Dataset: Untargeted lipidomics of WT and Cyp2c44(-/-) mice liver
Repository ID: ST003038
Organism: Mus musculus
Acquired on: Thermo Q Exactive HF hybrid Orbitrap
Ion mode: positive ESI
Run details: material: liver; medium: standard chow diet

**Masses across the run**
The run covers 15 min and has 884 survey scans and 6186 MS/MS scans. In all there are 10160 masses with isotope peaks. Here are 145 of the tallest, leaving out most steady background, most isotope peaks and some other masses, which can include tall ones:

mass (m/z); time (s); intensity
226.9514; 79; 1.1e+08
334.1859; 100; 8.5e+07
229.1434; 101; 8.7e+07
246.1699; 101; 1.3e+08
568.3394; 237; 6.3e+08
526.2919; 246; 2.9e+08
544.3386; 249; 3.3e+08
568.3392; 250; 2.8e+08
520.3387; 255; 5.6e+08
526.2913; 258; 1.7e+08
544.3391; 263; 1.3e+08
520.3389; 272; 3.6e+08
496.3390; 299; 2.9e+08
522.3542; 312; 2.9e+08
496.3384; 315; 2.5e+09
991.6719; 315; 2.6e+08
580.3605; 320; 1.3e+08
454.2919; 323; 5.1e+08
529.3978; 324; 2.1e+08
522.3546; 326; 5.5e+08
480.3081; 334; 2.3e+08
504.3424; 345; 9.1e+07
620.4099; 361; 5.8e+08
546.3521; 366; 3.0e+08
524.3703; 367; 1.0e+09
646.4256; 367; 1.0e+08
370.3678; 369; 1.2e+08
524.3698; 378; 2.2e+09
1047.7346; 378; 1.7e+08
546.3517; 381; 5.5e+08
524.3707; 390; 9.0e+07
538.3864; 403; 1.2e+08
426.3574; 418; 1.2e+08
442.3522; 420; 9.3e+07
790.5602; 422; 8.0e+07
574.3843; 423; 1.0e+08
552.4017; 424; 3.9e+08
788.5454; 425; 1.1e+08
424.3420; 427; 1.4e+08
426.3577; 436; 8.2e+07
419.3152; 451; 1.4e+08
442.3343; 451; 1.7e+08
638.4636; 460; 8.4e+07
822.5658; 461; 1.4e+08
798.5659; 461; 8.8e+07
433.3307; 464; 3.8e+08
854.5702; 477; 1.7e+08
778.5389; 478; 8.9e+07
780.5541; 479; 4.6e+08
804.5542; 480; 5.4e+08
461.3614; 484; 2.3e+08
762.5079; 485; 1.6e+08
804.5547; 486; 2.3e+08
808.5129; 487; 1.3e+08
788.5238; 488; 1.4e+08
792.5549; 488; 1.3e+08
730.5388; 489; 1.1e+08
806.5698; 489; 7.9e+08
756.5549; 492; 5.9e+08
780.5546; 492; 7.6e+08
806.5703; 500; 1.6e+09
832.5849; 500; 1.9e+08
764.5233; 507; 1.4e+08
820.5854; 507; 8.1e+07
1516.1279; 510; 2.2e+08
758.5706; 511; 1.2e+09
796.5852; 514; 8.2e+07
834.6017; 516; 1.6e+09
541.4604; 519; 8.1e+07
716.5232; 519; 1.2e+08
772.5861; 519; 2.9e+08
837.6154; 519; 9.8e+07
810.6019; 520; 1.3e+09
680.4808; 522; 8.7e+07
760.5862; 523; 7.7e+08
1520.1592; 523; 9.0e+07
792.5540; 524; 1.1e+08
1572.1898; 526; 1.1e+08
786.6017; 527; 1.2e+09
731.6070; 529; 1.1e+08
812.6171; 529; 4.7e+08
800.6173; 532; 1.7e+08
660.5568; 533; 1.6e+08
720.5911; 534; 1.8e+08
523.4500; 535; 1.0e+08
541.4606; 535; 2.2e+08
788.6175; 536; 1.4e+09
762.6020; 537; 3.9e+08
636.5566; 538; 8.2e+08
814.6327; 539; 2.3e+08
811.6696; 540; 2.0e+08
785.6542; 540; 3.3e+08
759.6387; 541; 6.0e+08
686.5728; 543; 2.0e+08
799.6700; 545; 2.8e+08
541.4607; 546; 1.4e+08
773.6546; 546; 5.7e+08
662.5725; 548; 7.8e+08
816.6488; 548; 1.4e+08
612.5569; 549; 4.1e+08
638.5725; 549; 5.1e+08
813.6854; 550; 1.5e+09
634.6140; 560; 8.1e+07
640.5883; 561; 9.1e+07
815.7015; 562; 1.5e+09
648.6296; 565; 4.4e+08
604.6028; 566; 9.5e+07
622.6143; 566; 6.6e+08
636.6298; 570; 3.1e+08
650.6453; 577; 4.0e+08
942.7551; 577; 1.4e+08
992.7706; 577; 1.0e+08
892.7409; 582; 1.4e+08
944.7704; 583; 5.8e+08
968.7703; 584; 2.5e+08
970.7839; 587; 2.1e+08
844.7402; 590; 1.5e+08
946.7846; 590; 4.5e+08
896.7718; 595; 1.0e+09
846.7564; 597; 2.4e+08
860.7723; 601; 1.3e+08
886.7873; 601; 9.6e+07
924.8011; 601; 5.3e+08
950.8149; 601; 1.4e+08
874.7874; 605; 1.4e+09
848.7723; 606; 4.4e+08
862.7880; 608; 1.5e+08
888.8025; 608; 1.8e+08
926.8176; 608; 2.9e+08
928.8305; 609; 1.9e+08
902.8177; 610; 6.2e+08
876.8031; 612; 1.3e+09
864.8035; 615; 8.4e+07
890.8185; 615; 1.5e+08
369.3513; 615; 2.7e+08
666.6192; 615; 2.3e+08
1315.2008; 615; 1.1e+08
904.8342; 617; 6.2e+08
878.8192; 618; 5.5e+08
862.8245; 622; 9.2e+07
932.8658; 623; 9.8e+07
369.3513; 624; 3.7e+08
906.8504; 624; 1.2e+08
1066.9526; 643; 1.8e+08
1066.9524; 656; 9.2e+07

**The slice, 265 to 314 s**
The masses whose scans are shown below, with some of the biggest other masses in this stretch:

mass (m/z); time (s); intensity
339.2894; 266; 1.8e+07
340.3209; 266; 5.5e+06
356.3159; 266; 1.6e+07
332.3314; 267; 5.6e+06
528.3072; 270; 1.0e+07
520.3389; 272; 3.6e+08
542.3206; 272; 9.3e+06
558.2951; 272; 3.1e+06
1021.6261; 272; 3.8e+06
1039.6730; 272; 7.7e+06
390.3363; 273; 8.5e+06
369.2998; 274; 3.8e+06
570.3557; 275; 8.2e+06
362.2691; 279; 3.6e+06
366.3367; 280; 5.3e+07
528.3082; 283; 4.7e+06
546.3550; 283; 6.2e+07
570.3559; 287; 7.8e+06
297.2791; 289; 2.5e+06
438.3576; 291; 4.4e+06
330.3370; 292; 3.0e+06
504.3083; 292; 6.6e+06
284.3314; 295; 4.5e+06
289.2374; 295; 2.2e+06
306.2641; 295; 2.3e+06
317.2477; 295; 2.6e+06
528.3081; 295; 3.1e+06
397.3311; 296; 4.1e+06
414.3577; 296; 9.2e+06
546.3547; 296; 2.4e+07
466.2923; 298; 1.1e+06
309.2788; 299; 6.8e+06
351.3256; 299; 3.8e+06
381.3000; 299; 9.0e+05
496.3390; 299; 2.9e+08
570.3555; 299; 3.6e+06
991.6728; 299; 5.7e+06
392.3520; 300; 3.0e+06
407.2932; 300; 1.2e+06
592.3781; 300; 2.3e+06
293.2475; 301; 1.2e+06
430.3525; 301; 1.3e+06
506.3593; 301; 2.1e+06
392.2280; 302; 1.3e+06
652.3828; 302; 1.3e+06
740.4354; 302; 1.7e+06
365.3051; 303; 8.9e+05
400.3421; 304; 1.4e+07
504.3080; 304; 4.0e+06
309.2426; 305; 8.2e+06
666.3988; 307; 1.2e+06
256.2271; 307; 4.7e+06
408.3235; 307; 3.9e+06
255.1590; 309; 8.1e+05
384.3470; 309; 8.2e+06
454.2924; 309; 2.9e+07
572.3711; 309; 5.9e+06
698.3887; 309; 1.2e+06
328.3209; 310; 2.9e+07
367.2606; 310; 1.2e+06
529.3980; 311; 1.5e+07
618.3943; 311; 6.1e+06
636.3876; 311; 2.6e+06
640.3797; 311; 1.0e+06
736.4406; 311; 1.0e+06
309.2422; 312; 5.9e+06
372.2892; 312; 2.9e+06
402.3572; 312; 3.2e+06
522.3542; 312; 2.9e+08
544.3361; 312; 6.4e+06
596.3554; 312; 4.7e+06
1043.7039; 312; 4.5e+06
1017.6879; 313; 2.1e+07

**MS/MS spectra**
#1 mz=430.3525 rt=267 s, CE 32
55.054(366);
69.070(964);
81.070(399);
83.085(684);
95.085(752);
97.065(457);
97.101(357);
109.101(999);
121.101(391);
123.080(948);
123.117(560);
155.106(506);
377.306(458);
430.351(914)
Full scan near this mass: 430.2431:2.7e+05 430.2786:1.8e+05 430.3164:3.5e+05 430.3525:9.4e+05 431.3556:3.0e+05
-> Ion formula C24H48NO5+; adduct and structure open. (p = 0.92).
Peak formulas, by exact mass: m/z 55.054 C4H7+; m/z 69.070 C5H9+; m/z 81.070 C6H9+; m/z 83.085 C6H11+; m/z 95.085 C7H11+; m/z 97.065 C6H9O+; m/z 97.101 C7H13+; m/z 109.101 C8H13+; m/z 155.106 C9H15O2+; m/z 377.306 C24H41O3+ loss of 2 H2O + NH3; m/z 430.351 C24H48NO5+ (precursor)

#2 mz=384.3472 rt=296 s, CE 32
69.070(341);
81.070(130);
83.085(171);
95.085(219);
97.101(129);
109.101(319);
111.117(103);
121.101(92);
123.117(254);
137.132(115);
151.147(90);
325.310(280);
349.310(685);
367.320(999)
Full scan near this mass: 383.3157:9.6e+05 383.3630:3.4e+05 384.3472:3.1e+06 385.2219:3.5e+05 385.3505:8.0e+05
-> Ion C23H46NO3+, likely [M+NH4]+ of C23H42O3; structure open. (p = 0.94).
Peak formulas, by exact mass: m/z 69.070 C5H9+; m/z 81.070 C6H9+; m/z 83.085 C6H11+; m/z 95.085 C7H11+; m/z 97.101 C7H13+; m/z 109.101 C8H13+; m/z 111.117 C8H15+; m/z 137.132 C10H17+; m/z 151.147 C11H19+; m/z 325.310 C21H41O2+ loss of C2H5NO; m/z 349.310 C23H41O2+ loss of H2O + NH3; m/z 367.320 C23H43O3+ loss of NH3

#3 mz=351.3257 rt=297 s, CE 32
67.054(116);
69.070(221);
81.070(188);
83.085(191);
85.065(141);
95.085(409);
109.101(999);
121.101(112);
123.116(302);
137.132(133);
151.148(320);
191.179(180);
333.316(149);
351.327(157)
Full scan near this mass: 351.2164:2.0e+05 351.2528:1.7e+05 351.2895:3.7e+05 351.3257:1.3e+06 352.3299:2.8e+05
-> Tentative composition C23H43O2+. (p = 0.79).
Peak formulas, by exact mass: m/z 67.054 C5H7+; m/z 69.070 C5H9+; m/z 81.070 C6H9+; m/z 83.085 C6H11+; m/z 85.065 C5H9O+; m/z 95.085 C7H11+; m/z 109.101 C8H13+; m/z 137.132 C10H17+; m/z 151.148 C11H19+; m/z 191.179 C14H23+; m/z 333.316 C23H41O+ loss of H2O; m/z 351.327 C23H43O2+ (precursor)

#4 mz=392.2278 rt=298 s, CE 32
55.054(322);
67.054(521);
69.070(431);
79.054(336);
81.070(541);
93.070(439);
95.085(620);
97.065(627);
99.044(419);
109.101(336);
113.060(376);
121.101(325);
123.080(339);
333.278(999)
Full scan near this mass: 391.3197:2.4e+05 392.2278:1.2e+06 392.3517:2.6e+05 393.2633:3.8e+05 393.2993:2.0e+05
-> Ion C18H34NO8+, likely [M+NH4]+ of C18H30O8; structure open. (p = 0.80).
Peak formulas, by exact mass: m/z 55.054 C4H7+; m/z 67.054 C5H7+; m/z 69.070 C5H9+; m/z 79.054 C6H7+; m/z 81.070 C6H9+; m/z 93.070 C7H9+; m/z 95.085 C7H11+; m/z 97.065 C6H9O+; m/z 99.044 C5H7O2+; m/z 109.101 C8H13+; m/z 113.060 C6H9O2+
Structure candidates for C18H30O8 [M+NH4]+, most likely first: 0.13 9-(8-carboxyoctanoylperoxy)-9-oxononanoic acid, O=C(O)CCCCCCCC(=O)OOC(=O)CCCCCCCC(=O)O; 0.87 other

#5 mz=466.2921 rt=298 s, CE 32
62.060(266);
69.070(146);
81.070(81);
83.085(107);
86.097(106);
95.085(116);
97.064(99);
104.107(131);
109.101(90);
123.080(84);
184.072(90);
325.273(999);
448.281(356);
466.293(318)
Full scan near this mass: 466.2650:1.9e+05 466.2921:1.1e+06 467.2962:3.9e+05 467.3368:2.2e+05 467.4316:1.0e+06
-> Ion formula C22H45NO7P+; adduct and structure open. (p = 1.00).
Peak formulas, by exact mass: m/z 62.060 C2H8NO+; m/z 69.070 C5H9+; m/z 81.070 C6H9+; m/z 83.085 C6H11+; m/z 86.097 C5H12N+; m/z 95.085 C7H11+; m/z 97.064 C6H9O+; m/z 104.107 C5H14NO+; m/z 109.101 C8H13+; m/z 184.072 C5H15NO4P+; m/z 325.273 C20H37O3+; m/z 448.281 C22H43NO6P+ loss of H2O; m/z 466.293 C22H45NO7P+ (precursor)

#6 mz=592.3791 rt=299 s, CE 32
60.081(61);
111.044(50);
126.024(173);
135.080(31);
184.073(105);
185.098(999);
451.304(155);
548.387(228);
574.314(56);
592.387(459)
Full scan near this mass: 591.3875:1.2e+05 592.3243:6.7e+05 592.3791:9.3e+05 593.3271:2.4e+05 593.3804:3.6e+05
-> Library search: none. No formula scored well. Precursor loses CO2 to 548.387. By mass alone: 60.081 C3H10N+.

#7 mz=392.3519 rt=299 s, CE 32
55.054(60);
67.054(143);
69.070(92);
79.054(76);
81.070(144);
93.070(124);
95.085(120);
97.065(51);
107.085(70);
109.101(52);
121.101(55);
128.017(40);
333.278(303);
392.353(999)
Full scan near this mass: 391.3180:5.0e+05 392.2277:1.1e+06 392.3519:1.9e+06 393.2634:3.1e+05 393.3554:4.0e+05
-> Likely the lipid FA 20:3 ester of choline (C25H46NO2, [M]+). (p = 0.71).
Peak formulas, by exact mass: m/z 55.054 C4H7+; m/z 67.054 C5H7+; m/z 69.070 C5H9+; m/z 79.054 C6H7+; m/z 81.070 C6H9+; m/z 93.070 C7H9+; m/z 95.085 C7H11+; m/z 97.065 C6H9O+; m/z 107.085 C8H11+; m/z 109.101 C8H13+; m/z 333.278 C22H37O2+ loss of C3H9N; m/z 392.353 C25H46NO2+ (precursor)

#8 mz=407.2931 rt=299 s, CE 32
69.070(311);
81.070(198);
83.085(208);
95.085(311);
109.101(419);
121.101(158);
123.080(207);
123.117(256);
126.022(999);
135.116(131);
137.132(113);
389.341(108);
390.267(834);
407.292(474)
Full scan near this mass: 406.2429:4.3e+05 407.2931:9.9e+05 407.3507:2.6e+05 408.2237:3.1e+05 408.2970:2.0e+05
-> Ion formula C23H44KO3+; adduct and structure open. This ion alone may not settle the call. (p = 0.97).
Peak formulas, by exact mass: m/z 69.070 C5H9+; m/z 81.070 C6H9+; m/z 83.085 C6H11+; m/z 95.085 C7H11+; m/z 109.101 C8H13+; m/z 135.116 C10H15+; m/z 137.132 C10H17+; m/z 407.292 C23H44KO3+ (precursor)

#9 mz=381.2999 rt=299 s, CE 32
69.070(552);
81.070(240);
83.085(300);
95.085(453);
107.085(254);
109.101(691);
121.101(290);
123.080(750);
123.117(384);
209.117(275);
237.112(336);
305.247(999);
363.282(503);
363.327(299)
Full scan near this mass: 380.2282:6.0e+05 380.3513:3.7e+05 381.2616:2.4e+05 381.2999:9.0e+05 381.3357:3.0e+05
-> Ion formula C23H41O4+; adduct and structure open. (p = 1.00).
Peak formulas, by exact mass: m/z 69.070 C5H9+; m/z 81.070 C6H9+; m/z 83.085 C6H11+; m/z 95.085 C7H11+; m/z 107.085 C8H11+; m/z 109.101 C8H13+; m/z 209.117 C12H17O3+; m/z 305.247 C20H33O2+ loss of C3H8O2

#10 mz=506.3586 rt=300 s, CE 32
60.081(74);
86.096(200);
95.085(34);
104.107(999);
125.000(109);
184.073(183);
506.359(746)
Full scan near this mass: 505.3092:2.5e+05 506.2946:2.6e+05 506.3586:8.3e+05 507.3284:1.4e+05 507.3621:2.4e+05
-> Ion C26H53NO6P+, likely [M+H]+ of C26H52NO6P; structure open. (p = 0.91).
Peak formulas, by exact mass: m/z 60.081 C3H10N+; m/z 86.096 C5H12N+; m/z 104.107 C5H14NO+; m/z 125.000 C2H6O4P+; m/z 184.073 C5H15NO4P+; m/z 506.359 C26H53NO6P+ (precursor)

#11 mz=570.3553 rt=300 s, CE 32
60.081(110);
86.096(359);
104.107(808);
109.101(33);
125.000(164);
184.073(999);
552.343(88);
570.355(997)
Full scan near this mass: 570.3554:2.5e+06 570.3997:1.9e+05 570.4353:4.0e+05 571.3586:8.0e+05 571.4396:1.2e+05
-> lysophosphatidylcholine; LPC 22:5; C30H52NO7P; [M+H]+.
Peak formulas, by exact mass: m/z 60.081 C3H10N+; m/z 86.096 C5H12N+; m/z 104.107 C5H14NO+; m/z 125.000 C2H6O4P+; m/z 184.073 C5H15NO4P+; m/z 552.343 C30H51NO6P+ loss of H2O; m/z 570.355 C30H53NO7P+ (precursor)

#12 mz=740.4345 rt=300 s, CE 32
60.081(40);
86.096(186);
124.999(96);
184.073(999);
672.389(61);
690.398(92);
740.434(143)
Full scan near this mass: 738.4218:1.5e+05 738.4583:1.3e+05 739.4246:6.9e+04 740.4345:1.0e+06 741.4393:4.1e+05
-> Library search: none. Ranked ion formulas (unconfirmed): C35H67NO13P+ 0.74. The first would be C35H66NO13P as [M+H]+. Assuming C35H67NO13P+: assigned ions: 690.398 C34H61NO11P+, 672.389 C34H59NO10P+, 184.073 C5H15NO4P+, 124.999 C2H6O4P+, 86.096 C5H12N+, 60.081 C3H10N+.

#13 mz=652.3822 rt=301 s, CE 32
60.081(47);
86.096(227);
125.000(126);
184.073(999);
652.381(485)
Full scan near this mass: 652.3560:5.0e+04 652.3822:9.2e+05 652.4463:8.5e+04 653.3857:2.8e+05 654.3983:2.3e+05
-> Tentative composition C31H59NO11P+.
Peak formulas, by exact mass: m/z 60.081 C3H10N+; m/z 86.096 C5H12N+; m/z 125.000 C2H6O4P+; m/z 184.073 C5H15NO4P+; m/z 652.381 C31H59NO11P+ (precursor)

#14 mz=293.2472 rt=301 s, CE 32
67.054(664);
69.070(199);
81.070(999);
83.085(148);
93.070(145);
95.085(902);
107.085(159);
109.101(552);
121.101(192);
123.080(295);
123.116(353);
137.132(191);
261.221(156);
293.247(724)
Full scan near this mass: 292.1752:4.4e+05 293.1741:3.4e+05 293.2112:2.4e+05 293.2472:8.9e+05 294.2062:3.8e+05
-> A weak lead: FA 18:3 methyl ester, C19H32O2, [M+H]+. (p = 0.58).
Peak formulas, by exact mass: m/z 67.054 C5H7+; m/z 69.070 C5H9+; m/z 81.070 C6H9+; m/z 83.085 C6H11+; m/z 93.070 C7H9+; m/z 95.085 C7H11+; m/z 107.085 C8H11+; m/z 109.101 C8H13+; m/z 137.132 C10H17+; m/z 261.221 C18H29O+ loss of CH4O; m/z 293.247 C19H33O2+ (precursor)

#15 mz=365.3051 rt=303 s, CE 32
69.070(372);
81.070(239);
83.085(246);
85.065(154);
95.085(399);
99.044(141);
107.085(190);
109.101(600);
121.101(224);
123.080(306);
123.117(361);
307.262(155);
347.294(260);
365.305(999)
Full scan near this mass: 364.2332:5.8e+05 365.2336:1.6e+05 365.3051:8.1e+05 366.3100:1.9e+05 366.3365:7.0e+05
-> Ion formula C23H41O3+; adduct and structure open. (p = 0.99).
Peak formulas, by exact mass: m/z 69.070 C5H9+; m/z 81.070 C6H9+; m/z 83.085 C6H11+; m/z 85.065 C5H9O+; m/z 95.085 C7H11+; m/z 99.044 C5H7O2+; m/z 107.085 C8H11+; m/z 109.101 C8H13+; m/z 307.262 C20H35O2+ loss of C3H6O; m/z 347.294 C23H39O2+ loss of H2O; m/z 365.305 C23H41O3+ (precursor)

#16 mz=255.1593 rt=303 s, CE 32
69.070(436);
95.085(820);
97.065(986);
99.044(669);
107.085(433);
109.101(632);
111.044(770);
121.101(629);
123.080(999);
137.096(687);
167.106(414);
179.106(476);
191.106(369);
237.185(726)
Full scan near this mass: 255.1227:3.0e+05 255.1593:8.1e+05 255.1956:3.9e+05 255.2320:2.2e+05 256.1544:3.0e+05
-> Ion C14H23O4+, likely [M+H]+ of C14H22O4; structure open. (p = 0.77) The spectrum may be mixed.
Peak formulas, by exact mass: m/z 69.070 C5H9+; m/z 95.085 C7H11+; m/z 97.065 C6H9O+; m/z 99.044 C5H7O2+; m/z 107.085 C8H11+; m/z 109.101 C8H13+; m/z 111.044 C6H7O2+; m/z 137.096 C9H13O+; m/z 167.106 C10H15O2+ loss of C4H8O2; m/z 179.106 C11H15O2+ loss of C3H8O2; m/z 191.106 C12H15O2+

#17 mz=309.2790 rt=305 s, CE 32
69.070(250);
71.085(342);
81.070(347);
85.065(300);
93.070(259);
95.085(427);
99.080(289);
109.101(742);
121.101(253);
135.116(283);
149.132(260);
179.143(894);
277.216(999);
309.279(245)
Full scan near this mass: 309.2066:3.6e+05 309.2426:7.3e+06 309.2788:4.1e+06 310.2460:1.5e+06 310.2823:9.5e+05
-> Ion C20H37O2+, likely [M+H]+ of C20H36O2; structure open. (p = 0.91) The spectrum may be mixed.
Peak formulas, by exact mass: m/z 69.070 C5H9+; m/z 71.085 C5H11+; m/z 81.070 C6H9+; m/z 85.065 C5H9O+; m/z 93.070 C7H9+; m/z 95.085 C7H11+; m/z 99.080 C6H11O+; m/z 109.101 C8H13+; m/z 135.116 C10H15+; m/z 149.132 C11H17+; m/z 179.143 C12H19O+; m/z 309.279 C20H37O2+ (precursor)

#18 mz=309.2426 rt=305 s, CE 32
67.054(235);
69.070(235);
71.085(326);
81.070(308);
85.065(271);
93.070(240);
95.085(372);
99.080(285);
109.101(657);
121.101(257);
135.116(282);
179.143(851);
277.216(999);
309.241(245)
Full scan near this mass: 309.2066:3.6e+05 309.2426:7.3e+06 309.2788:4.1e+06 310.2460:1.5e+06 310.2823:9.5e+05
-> Ion formula C19H33O3+; adduct and structure open. (p = 1.00). Likely class: Fatty Acyls.
Peak formulas, by exact mass: m/z 67.054 C5H7+; m/z 69.070 C5H9+; m/z 71.085 C5H11+; m/z 81.070 C6H9+; m/z 85.065 C5H9O+; m/z 93.070 C7H9+; m/z 95.085 C7H11+; m/z 99.080 C6H11O+; m/z 109.101 C8H13+; m/z 135.116 C10H15+; m/z 179.143 C12H19O+; m/z 277.216 C18H29O2+ loss of CH4O; m/z 309.241 C19H33O3+ (precursor)

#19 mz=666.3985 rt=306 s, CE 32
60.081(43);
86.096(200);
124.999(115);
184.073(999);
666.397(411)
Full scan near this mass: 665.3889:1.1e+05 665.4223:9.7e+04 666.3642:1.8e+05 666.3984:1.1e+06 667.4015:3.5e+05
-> Likely the lipid PC 24:2;O3 (C32H60NO11P, [M+H]+). (p = 0.80).
Peak formulas, by exact mass: m/z 60.081 C3H10N+; m/z 86.096 C5H12N+; m/z 124.999 C2H6O4P+; m/z 184.073 C5H15NO4P+; m/z 666.397 C32H61NO11P+ (precursor)

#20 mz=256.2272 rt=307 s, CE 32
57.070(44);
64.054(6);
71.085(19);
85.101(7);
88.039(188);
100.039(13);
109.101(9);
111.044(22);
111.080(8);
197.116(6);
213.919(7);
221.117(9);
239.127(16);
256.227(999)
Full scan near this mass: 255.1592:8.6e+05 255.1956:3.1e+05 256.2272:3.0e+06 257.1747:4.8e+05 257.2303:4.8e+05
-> [M+H]+ of C15H29NO2; a weak lead is 3-dodecyl-1,3-oxazolidin-2-one, CCCCCCCCCCCCN1CCOC1=O or something close to it. (p = 0.64).
Peak formulas, by exact mass: m/z 57.070 C4H9+; m/z 71.085 C5H11+; m/z 88.039 C3H6NO2+; m/z 100.039 C4H6NO2+; m/z 109.101 C8H13+; m/z 111.044 C6H7O2+; m/z 111.080 C7H11O+; m/z 256.227 C15H30NO2+ (precursor)

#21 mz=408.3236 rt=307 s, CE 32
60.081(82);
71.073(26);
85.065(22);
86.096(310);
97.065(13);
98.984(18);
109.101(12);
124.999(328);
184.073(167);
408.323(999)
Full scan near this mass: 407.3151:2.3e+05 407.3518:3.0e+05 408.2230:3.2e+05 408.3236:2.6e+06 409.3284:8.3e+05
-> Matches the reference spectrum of Miltefosine. Formula C21H46NO4P, ion [M+H]+, structure CCCCCCCCCCCCCCCCOP(=O)([O-])OCC[N+](C)(C)C. Chain isomers are possible.
Peak formulas, by exact mass: m/z 60.081 C3H10N+; m/z 86.096 C5H12N+; m/z 98.984 H4O4P+; m/z 109.101 C8H13+; m/z 124.999 C2H6O4P+; m/z 184.073 C5H15NO4P+; m/z 408.323 C21H47NO4P+ (precursor)

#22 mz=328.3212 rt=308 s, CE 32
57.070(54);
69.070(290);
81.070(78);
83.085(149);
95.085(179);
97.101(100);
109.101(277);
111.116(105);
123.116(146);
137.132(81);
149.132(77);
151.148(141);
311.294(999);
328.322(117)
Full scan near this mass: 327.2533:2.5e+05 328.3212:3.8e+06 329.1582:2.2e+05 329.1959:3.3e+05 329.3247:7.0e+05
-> Ion formula C20H42NO2+; adduct and structure open. (p = 1.00).
Peak formulas, by exact mass: m/z 57.070 C4H9+; m/z 69.070 C5H9+; m/z 81.070 C6H9+; m/z 83.085 C6H11+; m/z 95.085 C7H11+; m/z 97.101 C7H13+; m/z 109.101 C8H13+; m/z 111.116 C8H15+; m/z 137.132 C10H17+; m/z 149.132 C11H17+; m/z 151.148 C11H19+; m/z 311.294 C20H39O2+ loss of NH3; m/z 328.322 C20H42NO2+ (precursor)

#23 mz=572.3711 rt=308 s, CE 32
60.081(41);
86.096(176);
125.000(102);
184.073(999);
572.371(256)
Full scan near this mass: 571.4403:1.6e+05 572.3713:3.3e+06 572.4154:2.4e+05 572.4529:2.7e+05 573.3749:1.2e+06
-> [M+H]+ of LPC 22:4, C30H54NO7P. (p = 0.94).
Peak formulas, by exact mass: m/z 60.081 C3H10N+; m/z 86.096 C5H12N+; m/z 125.000 C2H6O4P+; m/z 184.073 C5H15NO4P+; m/z 572.371 C30H55NO7P+ (precursor)

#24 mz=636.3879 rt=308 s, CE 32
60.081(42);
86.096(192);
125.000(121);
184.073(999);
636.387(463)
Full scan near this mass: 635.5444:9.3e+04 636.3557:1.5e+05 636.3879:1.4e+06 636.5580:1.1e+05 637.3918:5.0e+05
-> Tentative composition C31H59NO10P+.
Peak formulas, by exact mass: m/z 60.081 C3H10N+; m/z 86.096 C5H12N+; m/z 125.000 C2H6O4P+; m/z 184.073 C5H15NO4P+; m/z 636.387 C31H59NO10P+ (precursor)

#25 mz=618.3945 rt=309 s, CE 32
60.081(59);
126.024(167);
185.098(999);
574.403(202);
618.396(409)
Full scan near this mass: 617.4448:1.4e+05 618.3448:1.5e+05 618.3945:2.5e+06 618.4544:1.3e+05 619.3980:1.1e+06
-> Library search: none. No formula scored well. Precursor loses CO2 to 574.403. By mass alone: 60.081 C3H10N+.

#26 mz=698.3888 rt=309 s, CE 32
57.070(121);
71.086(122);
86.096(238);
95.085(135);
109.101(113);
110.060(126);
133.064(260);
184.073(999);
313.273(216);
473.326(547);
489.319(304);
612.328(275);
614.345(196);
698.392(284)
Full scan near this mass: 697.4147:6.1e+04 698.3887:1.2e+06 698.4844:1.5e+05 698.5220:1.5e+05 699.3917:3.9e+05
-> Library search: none. Ranked ion formulas (unconfirmed): C32H61NO13P+ 0.46; C37H57NNaO10+ 0.14; C39H56NO10+ 0.11. By mass alone: 109.101 C8H13+, 95.085 C7H11+, 86.096 C5H12N+, 71.086 C5H11+, 57.070 C4H9+.

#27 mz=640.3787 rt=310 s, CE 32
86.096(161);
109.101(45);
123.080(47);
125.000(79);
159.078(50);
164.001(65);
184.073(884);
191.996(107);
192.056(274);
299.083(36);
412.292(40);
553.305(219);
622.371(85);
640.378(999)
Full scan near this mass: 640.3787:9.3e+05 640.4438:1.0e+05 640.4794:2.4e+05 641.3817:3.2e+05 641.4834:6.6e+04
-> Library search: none. No formula scored well. By mass alone: 109.101 C8H13+, 86.096 C5H12N+.

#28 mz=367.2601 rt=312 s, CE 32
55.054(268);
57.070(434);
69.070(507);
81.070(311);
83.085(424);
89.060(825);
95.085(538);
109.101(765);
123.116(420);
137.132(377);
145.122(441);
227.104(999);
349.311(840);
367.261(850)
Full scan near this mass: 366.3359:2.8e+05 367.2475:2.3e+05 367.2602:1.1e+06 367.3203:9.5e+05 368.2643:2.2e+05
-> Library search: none. No formula scored well. By mass alone: 137.132 C10H17+, 109.101 C8H13+, 95.085 C7H11+, 89.060 C4H9O2+, 83.085 C6H11+, 81.070 C6H9+, 69.070 C5H9+, 57.070 C4H9+, 55.054 C4H7+. Often a marker: 89.060 (polyethylene glycol unit); isomers are possible. The spectrum may be mixed.

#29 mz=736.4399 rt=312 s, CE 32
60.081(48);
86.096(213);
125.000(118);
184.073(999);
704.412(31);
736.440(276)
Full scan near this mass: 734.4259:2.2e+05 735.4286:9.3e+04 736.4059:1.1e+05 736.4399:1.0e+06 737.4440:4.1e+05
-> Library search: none. Ranked ion formulas (unconfirmed): C36H67NO12P+ 0.77; C41H63NNaO9+ 0.11. The first would be C36H66NO12P as [M+H]+. Assuming C36H67NO12P+: assigned product ions: 184.073 C5H15NO4P+, 125.000 C2H6O4P+, 86.096 C5H12N+, 60.081 C3H10N+.

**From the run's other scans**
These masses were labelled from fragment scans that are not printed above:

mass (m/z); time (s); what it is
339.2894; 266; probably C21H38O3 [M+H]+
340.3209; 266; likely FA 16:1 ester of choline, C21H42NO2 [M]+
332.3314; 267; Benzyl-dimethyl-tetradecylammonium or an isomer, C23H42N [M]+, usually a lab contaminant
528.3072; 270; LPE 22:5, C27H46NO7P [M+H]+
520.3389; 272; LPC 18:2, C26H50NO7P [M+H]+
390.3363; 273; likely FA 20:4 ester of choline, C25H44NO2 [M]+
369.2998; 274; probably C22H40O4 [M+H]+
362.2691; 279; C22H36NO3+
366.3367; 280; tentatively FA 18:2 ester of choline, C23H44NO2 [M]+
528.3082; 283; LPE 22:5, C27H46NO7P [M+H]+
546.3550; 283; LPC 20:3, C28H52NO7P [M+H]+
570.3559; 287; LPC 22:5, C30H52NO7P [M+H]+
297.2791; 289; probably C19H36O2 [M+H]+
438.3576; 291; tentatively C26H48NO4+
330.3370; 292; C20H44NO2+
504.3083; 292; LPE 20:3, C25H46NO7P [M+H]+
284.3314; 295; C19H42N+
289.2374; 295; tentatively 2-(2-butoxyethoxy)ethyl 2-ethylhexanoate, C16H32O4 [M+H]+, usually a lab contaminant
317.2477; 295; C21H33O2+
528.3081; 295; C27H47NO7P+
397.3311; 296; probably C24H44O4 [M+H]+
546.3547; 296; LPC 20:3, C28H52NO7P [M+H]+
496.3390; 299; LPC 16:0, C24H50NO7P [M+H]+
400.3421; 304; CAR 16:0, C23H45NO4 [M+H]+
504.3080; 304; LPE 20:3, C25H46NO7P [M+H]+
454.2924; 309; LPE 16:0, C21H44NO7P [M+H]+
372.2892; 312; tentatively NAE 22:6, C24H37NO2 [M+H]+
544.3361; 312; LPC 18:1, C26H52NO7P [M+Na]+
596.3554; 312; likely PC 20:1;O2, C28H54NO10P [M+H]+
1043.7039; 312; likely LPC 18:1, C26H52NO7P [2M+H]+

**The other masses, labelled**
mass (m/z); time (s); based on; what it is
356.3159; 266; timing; probably [M+NH4]+ of the molecule that gives 339.2894 (C21H38O3)
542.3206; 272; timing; probably [M+Na]+ of the molecule that gives 520.3389 (LPC 18:2)
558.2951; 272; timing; probably [M+K]+ of the molecule that gives 520.3389 (LPC 18:2)
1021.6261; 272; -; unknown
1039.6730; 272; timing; probably [2M+H]+ of the molecule that gives 520.3389 (LPC 18:2)
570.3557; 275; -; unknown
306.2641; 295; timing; probably [M+NH4]+ of the molecule that gives 289.2374 (tentatively 2-(2-butoxyethoxy)ethyl 2-ethylhexanoate), usually a lab contaminant
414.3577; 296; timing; probably [M+NH4]+ of the molecule that gives 397.3311 (C24H44O4)
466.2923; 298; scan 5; C22H45NO7P+
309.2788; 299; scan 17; probably C20H36O2 [M+H]+ (the spectrum may be mixed)
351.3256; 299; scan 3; tentatively C23H43O2+
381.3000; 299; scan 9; C23H41O4+
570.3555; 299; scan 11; LPC 22:5, C30H52NO7P [M+H]+
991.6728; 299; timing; probably [2M+H]+ of the molecule that gives 496.3390 (LPC 16:0)
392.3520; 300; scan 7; likely FA 20:3 ester of choline, C25H46NO2 [M]+
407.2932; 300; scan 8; probably C23H44KO3+
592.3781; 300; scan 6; unknown
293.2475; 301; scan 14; tentatively FA 18:3 methyl ester, C19H32O2 [M+H]+
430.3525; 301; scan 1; C24H48NO5+
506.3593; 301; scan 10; probably C26H52NO6P [M+H]+
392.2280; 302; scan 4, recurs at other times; probably C18H30O8 [M+NH4]+ (perhaps background, or a peak's tail)
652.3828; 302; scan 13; tentatively C31H59NO11P+
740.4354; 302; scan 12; unknown
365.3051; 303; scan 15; C23H41O3+
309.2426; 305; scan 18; C19H33O3+
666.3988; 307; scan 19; likely PC 24:2;O3, C32H60NO11P [M+H]+
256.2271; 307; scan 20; tentatively 3-dodecyl-1,3-oxazolidin-2-one or an isomer, C15H29NO2 [M+H]+
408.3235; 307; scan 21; putatively Miltefosine or an isomer, C21H46NO4P [M+H]+
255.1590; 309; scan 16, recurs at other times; probably C14H22O4 [M+H]+ (the spectrum may be mixed) (perhaps background, or a peak's tail)
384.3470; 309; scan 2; probably C23H42O3 [M+NH4]+
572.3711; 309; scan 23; LPC 22:4, C30H54NO7P [M+H]+
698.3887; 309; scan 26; unknown
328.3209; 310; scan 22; C20H42NO2+
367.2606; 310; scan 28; unknown
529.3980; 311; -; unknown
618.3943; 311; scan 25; unknown
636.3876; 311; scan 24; tentatively C31H59NO10P+
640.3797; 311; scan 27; unknown
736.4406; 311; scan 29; unknown
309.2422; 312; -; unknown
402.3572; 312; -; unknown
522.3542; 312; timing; probably [M+H]+ of the molecule that gives 544.3361 (LPC 18:1)
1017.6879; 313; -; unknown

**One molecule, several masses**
- At 266 s, 2 masses probably come from one molecule, C21H38O3: 339.2894 [M+H]+ and 356.3159 [M+NH4]+.
- At 272 s, 4 masses probably come from one molecule, LPC 18:2 (C26H50NO7P): 520.3389 [M+H]+, 542.3206 [M+Na]+, 558.2951 [M+K]+ and 1039.6730 [2M+H]+.
- At 295 s, 2 masses probably come from one molecule, tentatively 2-(2-butoxyethoxy)ethyl 2-ethylhexanoate (C16H32O4), usually a lab contaminant: 289.2374 [M+H]+ and 306.2641 [M+NH4]+.
- At 296 s, 2 masses probably come from one molecule, C24H44O4: 397.3311 [M+H]+ and 414.3577 [M+NH4]+.
- At 299 s, 2 masses probably come from one molecule, LPC 16:0 (C24H50NO7P): 496.3390 [M+H]+ and 991.6728 [2M+H]+.
- At 312 s, 2 masses probably come from one molecule, LPC 18:1 (C26H52NO7P): 544.3361 [M+Na]+ and 522.3542 [M+H]+.